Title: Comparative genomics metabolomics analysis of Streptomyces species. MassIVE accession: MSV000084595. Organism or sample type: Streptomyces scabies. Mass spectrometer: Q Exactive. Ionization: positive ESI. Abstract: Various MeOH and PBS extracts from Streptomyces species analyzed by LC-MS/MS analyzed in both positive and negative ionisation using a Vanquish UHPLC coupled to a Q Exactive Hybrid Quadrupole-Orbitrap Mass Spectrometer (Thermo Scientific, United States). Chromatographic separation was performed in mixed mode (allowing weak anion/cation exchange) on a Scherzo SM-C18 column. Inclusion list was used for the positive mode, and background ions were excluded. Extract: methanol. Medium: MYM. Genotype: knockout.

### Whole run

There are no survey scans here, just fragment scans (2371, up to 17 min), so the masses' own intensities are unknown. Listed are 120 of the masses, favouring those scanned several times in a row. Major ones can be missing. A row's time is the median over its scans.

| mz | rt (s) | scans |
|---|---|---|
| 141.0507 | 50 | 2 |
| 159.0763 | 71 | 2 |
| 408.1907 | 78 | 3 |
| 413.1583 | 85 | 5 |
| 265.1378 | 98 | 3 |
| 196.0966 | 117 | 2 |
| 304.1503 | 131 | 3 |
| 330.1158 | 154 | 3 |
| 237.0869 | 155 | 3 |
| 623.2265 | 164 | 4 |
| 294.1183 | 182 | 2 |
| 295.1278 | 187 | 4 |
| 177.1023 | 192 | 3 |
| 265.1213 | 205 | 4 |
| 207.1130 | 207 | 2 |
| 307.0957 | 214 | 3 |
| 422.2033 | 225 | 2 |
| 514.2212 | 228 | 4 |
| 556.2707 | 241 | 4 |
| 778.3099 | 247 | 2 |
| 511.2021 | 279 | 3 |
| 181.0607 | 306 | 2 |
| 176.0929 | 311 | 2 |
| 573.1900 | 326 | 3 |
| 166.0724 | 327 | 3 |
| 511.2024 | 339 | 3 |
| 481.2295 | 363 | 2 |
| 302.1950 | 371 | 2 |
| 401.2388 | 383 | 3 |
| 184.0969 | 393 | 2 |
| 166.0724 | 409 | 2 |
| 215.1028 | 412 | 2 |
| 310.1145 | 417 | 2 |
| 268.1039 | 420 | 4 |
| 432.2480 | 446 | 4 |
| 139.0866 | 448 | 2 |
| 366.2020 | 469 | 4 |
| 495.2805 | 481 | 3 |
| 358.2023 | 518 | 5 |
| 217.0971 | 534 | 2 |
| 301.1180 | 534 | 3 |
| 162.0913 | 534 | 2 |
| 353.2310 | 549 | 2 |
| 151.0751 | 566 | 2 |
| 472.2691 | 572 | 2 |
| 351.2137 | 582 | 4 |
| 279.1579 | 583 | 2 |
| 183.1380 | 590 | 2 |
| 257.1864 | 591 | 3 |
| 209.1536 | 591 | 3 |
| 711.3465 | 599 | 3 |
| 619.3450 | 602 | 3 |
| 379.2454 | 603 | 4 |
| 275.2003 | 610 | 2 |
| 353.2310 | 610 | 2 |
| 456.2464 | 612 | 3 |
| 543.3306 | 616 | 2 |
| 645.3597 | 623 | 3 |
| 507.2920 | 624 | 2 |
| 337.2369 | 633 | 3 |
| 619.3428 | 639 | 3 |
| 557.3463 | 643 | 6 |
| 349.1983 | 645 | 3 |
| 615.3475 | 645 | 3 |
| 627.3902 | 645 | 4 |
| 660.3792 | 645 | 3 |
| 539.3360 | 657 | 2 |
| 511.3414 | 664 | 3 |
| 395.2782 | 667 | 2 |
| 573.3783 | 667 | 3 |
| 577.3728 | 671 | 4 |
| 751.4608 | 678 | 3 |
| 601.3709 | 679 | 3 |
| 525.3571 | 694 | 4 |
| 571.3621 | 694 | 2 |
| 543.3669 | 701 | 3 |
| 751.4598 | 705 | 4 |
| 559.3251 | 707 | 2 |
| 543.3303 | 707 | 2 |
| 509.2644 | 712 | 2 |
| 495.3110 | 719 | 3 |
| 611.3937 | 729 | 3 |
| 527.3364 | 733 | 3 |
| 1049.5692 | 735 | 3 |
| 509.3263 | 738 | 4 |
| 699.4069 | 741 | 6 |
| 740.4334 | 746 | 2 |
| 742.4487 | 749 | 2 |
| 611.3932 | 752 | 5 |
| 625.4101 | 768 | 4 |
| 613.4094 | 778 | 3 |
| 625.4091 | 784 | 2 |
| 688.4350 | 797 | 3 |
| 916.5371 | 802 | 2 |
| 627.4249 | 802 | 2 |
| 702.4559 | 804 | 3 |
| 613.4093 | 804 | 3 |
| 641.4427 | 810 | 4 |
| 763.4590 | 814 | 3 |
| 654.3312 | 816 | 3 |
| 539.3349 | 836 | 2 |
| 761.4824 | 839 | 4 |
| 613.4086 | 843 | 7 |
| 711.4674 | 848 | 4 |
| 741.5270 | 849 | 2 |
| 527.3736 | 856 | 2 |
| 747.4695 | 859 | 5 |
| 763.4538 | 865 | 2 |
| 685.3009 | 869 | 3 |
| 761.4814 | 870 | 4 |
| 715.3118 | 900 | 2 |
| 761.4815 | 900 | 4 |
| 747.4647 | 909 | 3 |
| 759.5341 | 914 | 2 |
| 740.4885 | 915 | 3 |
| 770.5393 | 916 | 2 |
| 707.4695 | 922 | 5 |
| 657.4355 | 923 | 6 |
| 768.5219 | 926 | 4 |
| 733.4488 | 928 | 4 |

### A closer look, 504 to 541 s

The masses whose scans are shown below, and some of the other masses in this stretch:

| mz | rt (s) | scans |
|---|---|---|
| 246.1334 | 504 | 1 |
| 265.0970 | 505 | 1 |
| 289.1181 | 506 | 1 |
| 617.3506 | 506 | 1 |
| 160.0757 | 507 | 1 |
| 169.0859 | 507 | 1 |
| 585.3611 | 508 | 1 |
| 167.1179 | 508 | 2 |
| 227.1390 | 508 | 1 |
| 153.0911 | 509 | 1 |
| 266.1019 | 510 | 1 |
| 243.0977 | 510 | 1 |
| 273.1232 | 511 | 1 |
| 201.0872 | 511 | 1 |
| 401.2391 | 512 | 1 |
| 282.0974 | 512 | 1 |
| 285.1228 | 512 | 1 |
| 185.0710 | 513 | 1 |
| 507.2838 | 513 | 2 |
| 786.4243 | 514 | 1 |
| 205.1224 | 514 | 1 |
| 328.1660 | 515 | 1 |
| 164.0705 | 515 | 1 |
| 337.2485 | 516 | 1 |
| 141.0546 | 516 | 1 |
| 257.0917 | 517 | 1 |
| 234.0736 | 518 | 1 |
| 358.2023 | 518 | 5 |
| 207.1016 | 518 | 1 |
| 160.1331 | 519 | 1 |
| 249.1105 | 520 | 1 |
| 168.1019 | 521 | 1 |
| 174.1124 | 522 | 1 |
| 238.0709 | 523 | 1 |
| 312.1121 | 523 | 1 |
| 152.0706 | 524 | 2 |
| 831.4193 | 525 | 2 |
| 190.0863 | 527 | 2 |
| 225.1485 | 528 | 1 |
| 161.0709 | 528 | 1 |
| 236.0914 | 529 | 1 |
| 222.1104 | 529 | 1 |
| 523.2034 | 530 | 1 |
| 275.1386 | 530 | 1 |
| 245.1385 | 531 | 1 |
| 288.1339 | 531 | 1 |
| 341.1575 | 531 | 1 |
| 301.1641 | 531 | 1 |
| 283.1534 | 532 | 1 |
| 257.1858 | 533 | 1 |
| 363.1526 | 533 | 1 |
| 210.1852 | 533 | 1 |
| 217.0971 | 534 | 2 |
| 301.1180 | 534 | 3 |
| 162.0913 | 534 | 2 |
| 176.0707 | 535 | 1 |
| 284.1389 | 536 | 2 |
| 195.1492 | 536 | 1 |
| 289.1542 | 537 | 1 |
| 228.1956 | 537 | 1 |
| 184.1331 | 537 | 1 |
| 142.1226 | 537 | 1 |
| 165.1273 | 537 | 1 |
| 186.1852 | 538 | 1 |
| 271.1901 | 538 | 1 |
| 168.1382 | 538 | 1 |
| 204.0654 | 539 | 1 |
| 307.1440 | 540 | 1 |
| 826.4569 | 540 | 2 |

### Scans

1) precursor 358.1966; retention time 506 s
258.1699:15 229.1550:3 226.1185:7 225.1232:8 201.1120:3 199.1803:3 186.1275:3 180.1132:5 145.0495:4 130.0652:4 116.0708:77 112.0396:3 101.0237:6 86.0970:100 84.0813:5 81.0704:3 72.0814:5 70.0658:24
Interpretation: Likely formula C16H27N3O6 ([M+H]+, ion C16H28N3O6+). Confidence 0.94. Class: Carboxylic acids and derivatives.
Annotated peaks: 70.0658: C4H8N+; 72.0814: C4H10N+; 84.0813: C5H10N+; 86.0970: C5H12N+; 101.0237: C4H5O3+; 116.0708: C5H10NO2+; 145.0495: C6H9O4+; 180.1132: C9H14N3O+; 225.1232: C11H17N2O3+; 226.1185: C10H16N3O3+; 258.1699: C13H24NO4+
Candidates for C16H27N3O6 [M+H]+, with the chance of each: CCC(C)C(NC(=O)C(CO)NC(C)=O)C(=O)N1CCCC1C(=O)O (in silico), p=12%; none of these, p=88%

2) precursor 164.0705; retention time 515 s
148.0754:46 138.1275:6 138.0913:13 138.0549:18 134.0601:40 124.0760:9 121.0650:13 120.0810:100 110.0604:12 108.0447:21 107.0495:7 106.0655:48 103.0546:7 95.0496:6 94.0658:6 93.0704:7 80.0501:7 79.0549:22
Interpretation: Best ion formula, uncertain: C9H10NO2+. Confidence 0.88.
Annotated peaks: 79.0549: C6H7+ loss of C3H3NO2; 80.0501: C5H6N+ loss of C4H4O2; 93.0704: C7H9+ loss of C2HNO2; 94.0658: C6H8N+ loss of C3H2O2; 95.0496: C6H7O+ loss of C3H3NO; 103.0546: C8H7+ loss of CH3NO2; 106.0655: C7H8N+ loss of C2H2O2; 107.0495: C7H7O+ loss of C2H3NO; 108.0447: C6H6NO+ loss of C3H4O; 110.0604: C6H8NO+ loss of C3H2O; 120.0810: C8H10N+ loss of CO2; 121.0650: C8H9O+ loss of HNCO; 134.0601: C8H8NO+ loss of CH2O; 138.0549: C7H8NO2+ loss of C2H2

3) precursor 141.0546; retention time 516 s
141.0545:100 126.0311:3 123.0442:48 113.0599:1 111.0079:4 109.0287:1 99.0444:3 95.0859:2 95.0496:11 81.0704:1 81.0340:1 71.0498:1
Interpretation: Likely formula C7H8O3 ([M+H]+, ion C7H9O3+). Confidence 0.89.
Annotated peaks: 95.0496: C6H7O+ loss of CH2O2; 99.0444: C5H7O2+ loss of C2H2O; 111.0079: C5H3O3+ loss of C2H6; 123.0442: C7H7O2+ loss of H2O; 141.0545: precursor
Candidates for C7H8O3 [M+H]+, with the chance of each: 2-(2-oxopropyl)-2H-furan-5-one, CC(=O)CC1C=CC(=O)O1, p=7%; 4-(2-oxopropyl)-2H-furan-5-one, CC(=O)CC1=CCOC1=O, p=5%; 1-acetyl-3-oxabicyclo[3.1.0]hexan-2-one, CC(=O)C12CC1COC2=O, p=4%; 5-acetyl-5-methylfuran-2-one, CC(=O)C1(C)C=CC(=O)O1, p=3%; 4-acetyl-2,3-dihydropyran-6-one, CC(=O)C1=CC(=O)OCC1, p=3%; none of these, p=78%

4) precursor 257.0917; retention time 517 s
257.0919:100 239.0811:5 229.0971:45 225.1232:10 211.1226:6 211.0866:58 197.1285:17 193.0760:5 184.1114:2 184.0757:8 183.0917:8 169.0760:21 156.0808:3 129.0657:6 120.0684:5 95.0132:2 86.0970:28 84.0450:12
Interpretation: Composition C14H13N2O3+; not identified further. Confidence 1.00.
Annotated peaks: 84.0450: C4H6NO+; 156.0808: C11H10N+; 169.0760: C11H9N2+ loss of C3H4O3; 183.0917: C12H11N2+ loss of C2H2O3; 184.0757: C12H10NO+ loss of C2H3NO2; 193.0760: C13H9N2+ loss of CH2O2 + H2O; 211.0866: C13H11N2O+ loss of CH2O2; 229.0971: C13H13N2O2+ loss of CO; 239.0811: C14H11N2O2+ loss of H2O; 257.0919: precursor

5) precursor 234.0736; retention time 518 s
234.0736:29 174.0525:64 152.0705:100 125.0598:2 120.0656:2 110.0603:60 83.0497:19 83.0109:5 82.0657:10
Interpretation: Likely formula C10H13NO4 ([M+Na]+, ion C10H13NNaO4+). Confidence 0.98.
Annotated peaks: 82.0657: C5H8N+; 83.0109: C2H4NaO2+; 83.0497: C5H7O+; 110.0603: C6H8NO+; 152.0705: C8H10NO2+ loss of C2H3NaO2; 174.0525: C8H9NNaO2+ loss of C2H4O2; 234.0736: precursor

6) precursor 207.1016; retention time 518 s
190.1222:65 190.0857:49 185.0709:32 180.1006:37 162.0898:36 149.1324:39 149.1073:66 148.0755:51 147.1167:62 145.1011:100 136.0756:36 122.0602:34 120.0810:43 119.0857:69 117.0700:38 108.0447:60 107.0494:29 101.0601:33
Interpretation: By mass alone: 149.1073 C9H13N2+, 147.1167 C11H15+, 145.1011 C11H13+, 136.0756 C8H10NO+, 119.0857 C9H11+, 117.0700 C9H9+, 107.0494 C7H7O+, 101.0601 C5H9O2+.

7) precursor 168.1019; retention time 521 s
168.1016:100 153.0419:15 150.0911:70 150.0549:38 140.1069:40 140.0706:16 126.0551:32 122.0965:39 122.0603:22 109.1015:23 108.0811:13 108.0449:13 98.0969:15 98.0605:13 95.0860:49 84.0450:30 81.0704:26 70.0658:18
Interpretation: Composition C9H14NO2+; not identified further. Confidence 0.98.
Annotated peaks: 70.0658: C4H8N+ loss of C5H6O2; 81.0704: C6H9+ loss of C3H5NO2; 84.0450: C4H6NO+ loss of C5H8O; 95.0860: C7H11+ loss of C2H3NO2; 98.0605: C5H8NO+ loss of C4H6O; 98.0969: C6H12N+ loss of C3H2O2; 108.0449: C6H6NO+ loss of C3H8O; 108.0811: C7H10N+ loss of C2H4O2; 109.1015: C8H13+ loss of CHNO2; 122.0603: C7H8NO+ loss of C2H6O; 122.0965: C8H12N+ loss of CH2O2; 126.0551: C6H8NO2+ loss of C3H6; 140.0706: C7H10NO2+ loss of C2H4; 140.1069: C8H14NO+ loss of CO; 150.0911: C9H12NO+ loss of H2O; 168.1016: precursor

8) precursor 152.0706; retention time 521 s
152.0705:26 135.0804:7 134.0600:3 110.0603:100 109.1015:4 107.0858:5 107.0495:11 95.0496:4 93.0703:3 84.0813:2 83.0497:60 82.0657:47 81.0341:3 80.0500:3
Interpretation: Composition C8H10NO2+; not identified further. Confidence 1.00.
Annotated peaks: 82.0657: C5H8N+ loss of C3H2O2; 83.0497: C5H7O+ loss of C3H3NO; 95.0496: C6H7O+ loss of C2H3NO; 107.0495: C7H7O+ loss of CH3NO; 110.0603: C6H8NO+ loss of C2H2O; 152.0705: precursor

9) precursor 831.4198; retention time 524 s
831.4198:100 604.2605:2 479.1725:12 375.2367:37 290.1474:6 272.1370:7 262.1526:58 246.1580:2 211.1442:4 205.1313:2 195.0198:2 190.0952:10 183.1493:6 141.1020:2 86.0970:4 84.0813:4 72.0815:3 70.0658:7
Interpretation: By mass alone: 86.0970 C5H12N+, 84.0813 C5H10N+, 72.0815 C4H10N+, 70.0658 C4H8N+.

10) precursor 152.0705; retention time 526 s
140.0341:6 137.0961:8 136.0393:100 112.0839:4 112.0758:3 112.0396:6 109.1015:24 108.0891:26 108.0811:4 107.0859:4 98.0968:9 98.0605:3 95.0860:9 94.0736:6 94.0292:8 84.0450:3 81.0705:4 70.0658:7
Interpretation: Composition C8H10NO2+; not identified further. Confidence 1.00.
Annotated peaks: 70.0658: C4H8N+ loss of C4H2O2; 81.0705: C6H9+ loss of C2HNO2; 94.0292: C5H4NO+ loss of C3H6O; 112.0396: C5H6NO2+ loss of C3H4; 136.0393: C7H6NO2+ loss of CH4

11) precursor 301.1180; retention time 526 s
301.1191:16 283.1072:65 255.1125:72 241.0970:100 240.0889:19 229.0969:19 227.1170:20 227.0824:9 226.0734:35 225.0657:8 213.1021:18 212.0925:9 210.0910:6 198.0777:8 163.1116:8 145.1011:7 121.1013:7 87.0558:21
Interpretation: Likely formula C16H16N2O4 ([M+H]+, ion C16H17N2O4+). Confidence 0.87.
Annotated peaks: 87.0558: C3H7N2O+; 121.1013: C9H13+; 145.1011: C11H13+; 210.0910: C14H12NO+ loss of C2H5NO3; 212.0925: C10H14NO4+ loss of C6H3N; 213.1021: C13H13N2O+ loss of C3H4O3; 225.0657: C13H9N2O2+ loss of C3H8O2; 226.0734: C13H10N2O2+•; 227.0824: C13H11N2O2+ loss of C3H6O2; 229.0969: C13H13N2O2+ loss of C3H4O2; 240.0889: C14H12N2O2+•; 241.0970: C14H13N2O2+ loss of C2H4O2; 255.1125: C15H15N2O2+ loss of CH2O2; 283.1072: C16H15N2O3+ loss of H2O; 301.1191: precursor
Candidates for C16H16N2O4 [M+H]+, with the chance of each: C=CC1=C(C)C(=CC2=NC(=O)C(CCC(=O)O)=C2C)NC1=O, p=15%; none of these, p=85%

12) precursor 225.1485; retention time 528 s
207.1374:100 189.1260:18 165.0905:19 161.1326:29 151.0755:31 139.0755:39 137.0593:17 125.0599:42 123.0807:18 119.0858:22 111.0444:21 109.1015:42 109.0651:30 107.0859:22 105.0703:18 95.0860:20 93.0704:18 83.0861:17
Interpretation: Likely formula C13H20O3 ([M+H]+, ion C13H21O3+). Confidence 0.93.
Annotated peaks: 83.0861: C6H11+; 93.0704: C7H9+; 95.0860: C7H11+; 105.0703: C8H9+; 107.0859: C8H11+; 109.0651: C7H9O+; 109.1015: C8H13+; 111.0444: C6H7O2+; 119.0858: C9H11+; 123.0807: C8H11O+; 125.0599: C7H9O2+; 137.0593: C8H9O2+ loss of C5H12O; 139.0755: C8H11O2+ loss of C5H10O; 151.0755: C9H11O2+ loss of C4H10O; 161.1326: C12H17+ loss of CH2O2 + H2O; 165.0905: C10H13O2+ loss of C3H8O; 207.1374: C13H19O2+ loss of H2O
Candidates for C13H20O3 [M+H]+, with the chance of each: 4-(2-hydroxyoct-7-enyl)-2-methyl-2H-furan-5-one, C=CCCCCC(O)CC1=CC(C)OC1=O, p=8%; CC1=C(C=CCCCCC(C)O)COC1=O (in silico), p=5%; 3-heptyl-3,6-dihydro-1H-furo[3,4-c]furan-4-one, CCCCCCCC1OCC2=C1C(=O)OC2, p=4%; CC1=C2CC(C(C)(C)C)CCC2(O)OC1=O, p=4%; none of these, p=79%

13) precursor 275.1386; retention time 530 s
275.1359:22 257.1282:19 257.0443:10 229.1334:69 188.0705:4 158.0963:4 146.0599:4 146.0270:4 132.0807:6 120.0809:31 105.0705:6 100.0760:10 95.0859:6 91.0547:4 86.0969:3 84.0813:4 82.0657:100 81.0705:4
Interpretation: Likely formula C15H18N2O3 ([M+H]+, ion C15H19N2O3+). Confidence 0.94. Class: Carboxylic acids and derivatives.
Annotated peaks: 82.0657: C5H8N+; 84.0813: C5H10N+; 91.0547: C7H7+; 95.0859: C7H11+; 100.0760: C5H10NO+; 105.0705: C8H9+; 120.0809: C8H10N+; 132.0807: C9H10N+; 229.1334: C14H17N2O+ loss of CH2O2; 257.1282: C15H17N2O2+ loss of H2O

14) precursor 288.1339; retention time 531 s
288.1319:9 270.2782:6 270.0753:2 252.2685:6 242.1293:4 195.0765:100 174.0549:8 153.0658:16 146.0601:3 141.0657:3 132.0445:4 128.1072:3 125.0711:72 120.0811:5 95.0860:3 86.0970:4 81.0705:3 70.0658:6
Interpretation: Composition C15H18N3O3+; not identified further. Confidence 1.00.
Annotated peaks: 70.0658: C4H8N+; 120.0811: C8H10N+; 125.0711: C6H9N2O+; 132.0445: C8H6NO+; 153.0658: C7H9N2O2+; 174.0549: C10H8NO2+; 195.0765: C9H11N2O3+ loss of C6H7N; 242.1293: C14H16N3O+ loss of CH2O2; 288.1319: precursor

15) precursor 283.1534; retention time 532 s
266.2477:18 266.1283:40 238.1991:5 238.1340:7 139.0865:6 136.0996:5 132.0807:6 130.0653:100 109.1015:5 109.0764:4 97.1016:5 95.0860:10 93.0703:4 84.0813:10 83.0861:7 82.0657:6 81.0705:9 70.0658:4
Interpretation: Precursor loses NH3 to 266.1283. By mass alone: 139.0865 C7H11N2O+, 132.0807 C9H10N+, 130.0653 C9H8N+, 97.1016 C7H13+, 95.0860 C7H11+, 84.0813 C5H10N+, 83.0861 C6H11+, 82.0657 C5H8N+, 81.0705 C6H9+.

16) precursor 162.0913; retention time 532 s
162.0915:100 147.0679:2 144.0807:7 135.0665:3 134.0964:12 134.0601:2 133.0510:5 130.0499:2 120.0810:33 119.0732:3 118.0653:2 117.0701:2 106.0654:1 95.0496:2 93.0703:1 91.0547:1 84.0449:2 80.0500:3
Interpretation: Composition C10H12NO+; not identified further. Confidence 1.00.
Annotated peaks: 80.0500: C5H6N+ loss of C5H6O; 84.0449: C4H6NO+ loss of C6H6; 91.0547: C7H7+ loss of C3H5NO; 93.0703: C7H9+ loss of C3H3NO; 95.0496: C6H7O+ loss of C4H5N; 106.0654: C7H8N+ loss of C3H4O; 117.0701: C9H9+ loss of CH3NO; 118.0653: C8H8N+ loss of C2H4O; 120.0810: C8H10N+ loss of C2H2O; 134.0601: C8H8NO+ loss of C2H4; 134.0964: C9H12N+ loss of CO; 144.0807: C10H10N+ loss of H2O; 162.0915: precursor

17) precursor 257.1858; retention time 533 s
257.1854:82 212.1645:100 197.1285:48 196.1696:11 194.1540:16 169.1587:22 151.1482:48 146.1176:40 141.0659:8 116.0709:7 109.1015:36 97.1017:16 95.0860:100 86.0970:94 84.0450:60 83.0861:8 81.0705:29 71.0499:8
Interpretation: Best ion formula, uncertain: C13H25N2O3+. Confidence 0.59.
Annotated peaks: 71.0499: C4H7O+; 81.0705: C6H9+; 83.0861: C6H11+; 84.0450: C4H6NO+; 86.0970: C5H12N+; 95.0860: C7H11+; 97.1017: C7H13+; 109.1015: C8H13+; 116.0709: C5H10NO2+; 141.0659: C6H9N2O2+; 146.1176: C7H16NO2+; 151.1482: C11H19+; 169.1587: C11H21O+ loss of C2H4N2O2; 194.1540: C12H20NO+ loss of CH5NO2; 196.1696: C12H22NO+ loss of CH3NO2; 197.1285: C10H17N2O2+ loss of C3H8O; 212.1645: C12H22NO2+ loss of CH3NO; 257.1854: precursor

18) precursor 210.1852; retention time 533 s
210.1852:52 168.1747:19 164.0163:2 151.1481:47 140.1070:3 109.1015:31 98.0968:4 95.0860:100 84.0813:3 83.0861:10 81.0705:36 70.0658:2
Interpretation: Composition C13H24NO+; not identified further. Confidence 1.00.
Annotated peaks: 81.0705: C6H9+; 83.0861: C6H11+; 95.0860: C7H11+; 98.0968: C6H12N+; 109.1015: C8H13+; 151.1481: C11H19+ loss of C2H5NO; 168.1747: C11H22N+ loss of C2H2O; 210.1852: precursor
Candidates for C13H23NO [M+H]+, with the chance of each: N-[(2E,4E)-undeca-2,4-dienyl]acetamide, CCCCCCC=CC=CCNC(C)=O, p=12%; none of these, p=88%

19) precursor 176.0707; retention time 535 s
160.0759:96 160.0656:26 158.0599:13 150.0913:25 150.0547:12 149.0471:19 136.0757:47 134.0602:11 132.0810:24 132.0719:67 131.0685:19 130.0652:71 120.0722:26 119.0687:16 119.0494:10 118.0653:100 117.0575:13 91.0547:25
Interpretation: Composition C10H10NO2+; not identified further. Confidence 1.00.
Annotated peaks: 91.0547: C7H7+ loss of C3H3NO2; 117.0575: C8H7N+•; 118.0653: C8H8N+ loss of C2H2O2; 119.0494: C8H7O+ loss of C2H3NO; 130.0652: C9H8N+ loss of CH2O2; 132.0810: C9H10N+ loss of CO2; 134.0602: C8H8NO+ loss of C2H2O; 149.0471: C8H7NO2+•; 150.0547: C8H8NO2+ loss of C2H2; 158.0599: C10H8NO+ loss of H2O

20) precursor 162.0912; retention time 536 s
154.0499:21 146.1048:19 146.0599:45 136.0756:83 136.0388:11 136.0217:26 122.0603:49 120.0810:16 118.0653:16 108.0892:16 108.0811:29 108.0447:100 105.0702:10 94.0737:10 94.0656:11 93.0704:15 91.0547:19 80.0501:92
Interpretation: Composition C10H12NO+; not identified further. Confidence 0.99.
Annotated peaks: 80.0501: C5H6N+ loss of C5H6O; 91.0547: C7H7+ loss of C3H5NO; 93.0704: C7H9+ loss of C3H3NO; 94.0656: C6H8N+ loss of C4H4O; 105.0702: C8H9+ loss of C2H3NO; 108.0447: C6H6NO+ loss of C4H6; 108.0811: C7H10N+ loss of C3H2O; 118.0653: C8H8N+ loss of C2H4O; 120.0810: C8H10N+ loss of C2H2O; 122.0603: C7H8NO+ loss of C3H4; 136.0756: C8H10NO+ loss of C2H2; 146.0599: C9H8NO+ loss of CH4

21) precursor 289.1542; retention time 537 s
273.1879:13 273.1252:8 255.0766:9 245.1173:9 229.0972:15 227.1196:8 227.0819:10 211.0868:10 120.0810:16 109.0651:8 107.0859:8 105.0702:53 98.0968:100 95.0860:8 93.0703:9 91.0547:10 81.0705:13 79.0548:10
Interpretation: Best ion formula, uncertain: C16H21N2O3+. A better scan would help confirm this. Confidence 0.75.
Annotated peaks: 79.0548: C6H7+; 81.0705: C6H9+; 91.0547: C7H7+; 93.0703: C7H9+; 95.0860: C7H11+; 98.0968: C6H12N+; 105.0702: C8H9+; 107.0859: C8H11+; 109.0651: C7H9O+; 120.0810: C8H10N+; 211.0868: C13H11N2O+; 227.0819: C13H11N2O2+; 229.0972: C13H13N2O2+ loss of C3H8O; 245.1173: C15H17O3+ loss of CH4N2

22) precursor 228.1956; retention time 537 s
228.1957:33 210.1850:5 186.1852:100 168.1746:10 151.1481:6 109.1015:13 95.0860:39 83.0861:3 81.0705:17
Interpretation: Likely formula C13H25NO2 ([M+H]+, ion C13H26NO2+). Confidence 0.96.
Annotated peaks: 81.0705: C6H9+; 95.0860: C7H11+; 109.1015: C8H13+; 151.1481: C11H19+ loss of C2H7NO2; 168.1746: C11H22N+ loss of C2H4O2; 186.1852: C11H24NO+ loss of C2H2O; 210.1850: C13H24NO+ loss of H2O; 228.1957: precursor
Candidates for C13H25NO2 [M+H]+, with the chance of each: N-(9-methyl-8-oxodecyl)acetamide, CC(=O)NCCCCCCCC(=O)C(C)C, p=14%; N-(10-oxoundecyl)acetamide, CC(=O)CCCCCCCCCNC(C)=O, p=13%; CCCC(O)CC1CCCC(CC(C)=O)N1, p=12%; N-(8-oxoundecyl)acetamide, CCCC(=O)CCCCCCCNC(C)=O, p=4%; none of these, p=57%

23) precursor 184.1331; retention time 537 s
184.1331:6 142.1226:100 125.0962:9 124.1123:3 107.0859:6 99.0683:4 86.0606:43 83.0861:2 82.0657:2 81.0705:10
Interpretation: Composition C10H18NO2+; not identified further. Confidence 1.00.
Annotated peaks: 81.0705: C6H9+; 86.0606: C4H8NO+ loss of C6H10O; 107.0859: C8H11+ loss of C2H7NO2; 125.0962: C8H13O+ loss of C2H5NO; 142.1226: C8H16NO+ loss of C2H2O; 184.1331: precursor

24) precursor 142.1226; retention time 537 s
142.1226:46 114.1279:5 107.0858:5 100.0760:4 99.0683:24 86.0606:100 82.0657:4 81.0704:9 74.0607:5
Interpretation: Composition C8H16NO+; not identified further. Confidence 1.00.
Annotated peaks: 74.0607: C3H8NO+ loss of C5H8; 81.0704: C6H9+ loss of C2H7NO; 86.0606: C4H8NO+ loss of C4H8; 100.0760: C5H10NO+ loss of C3H6; 107.0858: C8H11+ loss of H2O + NH3; 114.1279: C7H16N+ loss of CO; 142.1226: precursor

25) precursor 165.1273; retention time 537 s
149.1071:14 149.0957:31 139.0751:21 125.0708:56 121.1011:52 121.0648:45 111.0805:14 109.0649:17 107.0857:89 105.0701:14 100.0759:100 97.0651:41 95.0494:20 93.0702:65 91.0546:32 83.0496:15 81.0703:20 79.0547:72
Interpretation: Composition C11H17O+; not identified further. Confidence 1.00.
Annotated peaks: 79.0547: C6H7+ loss of C5H10O; 81.0703: C6H9+ loss of C5H8O; 83.0496: C5H7O+ loss of C6H10; 91.0546: C7H7+ loss of C4H10O; 93.0702: C7H9+ loss of C4H8O; 95.0494: C6H7O+ loss of C5H10; 97.0651: C6H9O+ loss of C5H8; 105.0701: C8H9+ loss of C3H8O; 107.0857: C8H11+ loss of C3H6O; 109.0649: C7H9O+ loss of C4H8; 111.0805: C7H11O+ loss of C4H6; 121.0648: C8H9O+ loss of C3H8; 121.1011: C9H13+ loss of C2H4O; 149.0957: C10H13O+ loss of CH4

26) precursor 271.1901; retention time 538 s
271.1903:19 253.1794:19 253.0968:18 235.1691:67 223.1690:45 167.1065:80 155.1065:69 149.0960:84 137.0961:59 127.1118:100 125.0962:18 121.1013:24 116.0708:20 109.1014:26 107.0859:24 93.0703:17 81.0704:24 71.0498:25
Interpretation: Ion C15H27O4+; neutral C15H26O4, RDBE 3; structure open.
Annotated peaks: 71.0498: C4H7O+; 81.0704: C6H9+; 93.0703: C7H9+; 107.0859: C8H11+; 109.1014: C8H13+; 121.1013: C9H13+; 125.0962: C8H13O+; 127.1118: C8H15O+; 137.0961: C9H13O+; 149.0960: C10H13O+; 155.1065: C9H15O2+; 167.1065: C10H15O2+; 223.1690: C14H23O2+ loss of CH4O2; 235.1691: C15H23O2+ loss of 2 H2O; 253.1794: C15H25O3+ loss of H2O; 271.1903: precursor

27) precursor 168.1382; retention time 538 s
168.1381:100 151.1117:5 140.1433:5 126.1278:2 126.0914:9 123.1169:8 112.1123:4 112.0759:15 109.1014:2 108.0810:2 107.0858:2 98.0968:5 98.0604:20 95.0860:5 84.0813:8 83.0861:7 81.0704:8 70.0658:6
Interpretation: Composition C10H18NO+; not identified further. Confidence 1.00.
Annotated peaks: 70.0658: C4H8N+ loss of C6H10O; 81.0704: C6H9+ loss of C4H9NO; 83.0861: C6H11+ loss of C4H7NO; 84.0813: C5H10N+ loss of C5H8O; 95.0860: C7H11+ loss of C3H7NO; 98.0604: C5H8NO+ loss of C5H10; 98.0968: C6H12N+ loss of C4H6O; 107.0858: C8H11+ loss of C2H7NO; 108.0810: C7H10N+ loss of C3H8O; 109.1014: C8H13+ loss of C2H5NO; 112.0759: C6H10NO+ loss of C4H8; 112.1123: C7H14N+ loss of C3H4O; 123.1169: C9H15+ loss of CH3NO; 126.0914: C7H12NO+ loss of C3H6; 126.1278: C8H16N+ loss of C2H2O; 140.1433: C9H18N+ loss of CO; 151.1117: C10H15O+ loss of NH3; 168.1381: precursor

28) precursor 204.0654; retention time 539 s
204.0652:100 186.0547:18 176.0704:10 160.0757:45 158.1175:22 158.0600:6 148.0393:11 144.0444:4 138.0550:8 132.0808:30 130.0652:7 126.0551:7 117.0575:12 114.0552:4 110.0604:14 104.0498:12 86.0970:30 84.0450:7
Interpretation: [M+H]+ of C11H9NO3; best candidate, uncertain: 4-(but-2-ynoylamino)benzoic acid, CC#CC(=O)Nc1ccc(C(=O)O)cc1. Confidence 0.55.
Annotated peaks: 84.0450: C4H6NO+; 104.0498: C7H6N+; 117.0575: C8H7N+•; 130.0652: C9H8N+ loss of C2H2O3; 132.0808: C9H10N+ loss of C2O3; 138.0550: C7H8NO2+ loss of C4H2O; 144.0444: C9H6NO+ loss of C2H4O2; 148.0393: C8H6NO2+ loss of C3H4O; 158.0600: C10H8NO+ loss of CH2O2; 160.0757: C10H10NO+ loss of CO2; 176.0704: C10H10NO2+ loss of CO; 186.0547: C11H8NO2+ loss of H2O; 204.0652: precursor
Candidates for C11H9NO3 [M+H]+, with the chance of each: 4-(but-2-ynoylamino)benzoic acid, CC#CC(=O)Nc1ccc(C(=O)O)cc1, p=55%; none of these, p=45%

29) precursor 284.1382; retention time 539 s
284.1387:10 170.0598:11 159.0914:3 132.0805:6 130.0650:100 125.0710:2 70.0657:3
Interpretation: Level 2: cyclo(L-Trp-L-Pro) | C16H17N3O2 | [M+H]+ | [nH]1cc(CC2NC(=O)C3CCCN3C2=O)c2ccccc12.
Annotated peaks: 70.0657: C4H8N+ pyrrolinium (proline/pyrrolidine immonium); 125.0710: C6H9N2O+; 130.0650: C9H8N+ indolylmethyl (quinolinium); 132.0805: C9H10N+ from *Cc1c[nH]c2ccccc12; 159.0914: C10H11N2+ tryptophan immonium; 170.0598: C11H8NO+; 284.1387: precursor

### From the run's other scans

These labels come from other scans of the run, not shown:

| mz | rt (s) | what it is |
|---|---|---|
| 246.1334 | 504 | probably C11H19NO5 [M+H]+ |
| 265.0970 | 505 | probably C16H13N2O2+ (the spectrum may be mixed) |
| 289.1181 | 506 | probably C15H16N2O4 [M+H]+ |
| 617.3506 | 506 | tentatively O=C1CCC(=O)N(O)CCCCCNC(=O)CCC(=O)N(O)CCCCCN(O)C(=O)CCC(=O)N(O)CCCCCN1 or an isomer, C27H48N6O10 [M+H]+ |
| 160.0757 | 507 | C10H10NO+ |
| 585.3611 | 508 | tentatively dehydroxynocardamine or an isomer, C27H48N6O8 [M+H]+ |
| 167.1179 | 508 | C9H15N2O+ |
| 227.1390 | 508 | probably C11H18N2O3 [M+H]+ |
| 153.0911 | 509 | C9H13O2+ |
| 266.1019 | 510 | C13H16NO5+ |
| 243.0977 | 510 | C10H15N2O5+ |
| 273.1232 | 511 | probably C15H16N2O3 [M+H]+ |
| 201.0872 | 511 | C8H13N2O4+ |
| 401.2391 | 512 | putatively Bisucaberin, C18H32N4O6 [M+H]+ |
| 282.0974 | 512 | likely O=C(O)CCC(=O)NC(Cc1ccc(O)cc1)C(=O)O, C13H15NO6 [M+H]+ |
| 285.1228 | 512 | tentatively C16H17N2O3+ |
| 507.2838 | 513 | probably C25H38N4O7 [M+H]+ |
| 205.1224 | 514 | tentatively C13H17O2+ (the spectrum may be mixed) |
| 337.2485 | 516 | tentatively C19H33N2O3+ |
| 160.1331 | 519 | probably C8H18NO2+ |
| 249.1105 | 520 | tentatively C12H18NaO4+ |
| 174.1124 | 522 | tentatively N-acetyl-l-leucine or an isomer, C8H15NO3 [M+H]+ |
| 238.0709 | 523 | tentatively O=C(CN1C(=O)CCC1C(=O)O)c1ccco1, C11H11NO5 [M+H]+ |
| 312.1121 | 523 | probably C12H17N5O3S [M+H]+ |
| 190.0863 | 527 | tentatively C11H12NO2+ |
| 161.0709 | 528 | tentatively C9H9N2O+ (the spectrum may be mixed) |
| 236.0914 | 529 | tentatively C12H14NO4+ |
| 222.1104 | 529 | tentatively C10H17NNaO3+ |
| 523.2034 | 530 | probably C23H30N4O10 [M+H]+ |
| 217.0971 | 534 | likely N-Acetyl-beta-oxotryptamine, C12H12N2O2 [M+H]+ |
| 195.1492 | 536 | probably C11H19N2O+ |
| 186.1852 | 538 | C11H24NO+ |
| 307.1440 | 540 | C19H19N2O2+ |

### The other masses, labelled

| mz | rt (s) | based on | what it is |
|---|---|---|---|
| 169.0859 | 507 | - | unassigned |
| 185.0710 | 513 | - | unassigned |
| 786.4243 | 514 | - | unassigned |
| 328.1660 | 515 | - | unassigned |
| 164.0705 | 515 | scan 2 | tentatively C9H10NO2+ |
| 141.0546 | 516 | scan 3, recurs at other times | probably C7H8O3 [M+H]+ (perhaps background, or a peak's tail) |
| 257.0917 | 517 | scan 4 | C14H13N2O3+ |
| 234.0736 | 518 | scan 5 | probably C10H13NO4 [M+Na]+ |
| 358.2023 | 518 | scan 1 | probably C16H27N3O6 [M+H]+ |
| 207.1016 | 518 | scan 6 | unassigned |
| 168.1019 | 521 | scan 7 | C9H14NO2+ |
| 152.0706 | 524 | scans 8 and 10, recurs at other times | C8H10NO2+ (perhaps background, or a peak's tail) |
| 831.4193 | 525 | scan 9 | unassigned |
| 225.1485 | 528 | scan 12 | probably C13H20O3 [M+H]+ |
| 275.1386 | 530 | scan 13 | probably C15H18N2O3 [M+H]+ |
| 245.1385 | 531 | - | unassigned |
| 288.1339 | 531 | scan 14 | C15H18N3O3+ |
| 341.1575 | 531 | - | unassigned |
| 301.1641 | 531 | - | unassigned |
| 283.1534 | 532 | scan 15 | unassigned |
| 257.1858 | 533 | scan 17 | tentatively C13H25N2O3+ |
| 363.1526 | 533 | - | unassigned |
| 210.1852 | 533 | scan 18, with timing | probably [M+H-H2O]+ of the molecule that gives 228.1956 (C13H25NO2) |
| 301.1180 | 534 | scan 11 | probably C16H16N2O4 [M+H]+ |
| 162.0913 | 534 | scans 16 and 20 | C10H12NO+ |
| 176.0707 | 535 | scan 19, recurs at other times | C10H10NO2+ (perhaps background, or a peak's tail) |
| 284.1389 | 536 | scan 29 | putatively cyclo(L-Trp-L-Pro), C16H17N3O2 [M+H]+ |
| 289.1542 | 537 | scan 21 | tentatively C16H21N2O3+ |
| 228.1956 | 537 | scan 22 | probably C13H25NO2 [M+H]+ |
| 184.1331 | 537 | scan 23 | C10H18NO2+ |
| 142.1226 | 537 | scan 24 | C8H16NO+ |
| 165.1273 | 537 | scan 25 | C11H17O+ |
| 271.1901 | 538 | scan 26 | C15H27O4+ |
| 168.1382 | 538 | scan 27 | C10H18NO+ |
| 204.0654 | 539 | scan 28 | tentatively 4-(but-2-ynoylamino)benzoic acid, C11H9NO3 [M+H]+ |
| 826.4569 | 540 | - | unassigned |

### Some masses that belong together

- At 537 s, 2 masses probably come from one molecule, C13H25NO2: 228.1956 [M+H]+ and 210.1852 [M+H-H2O]+.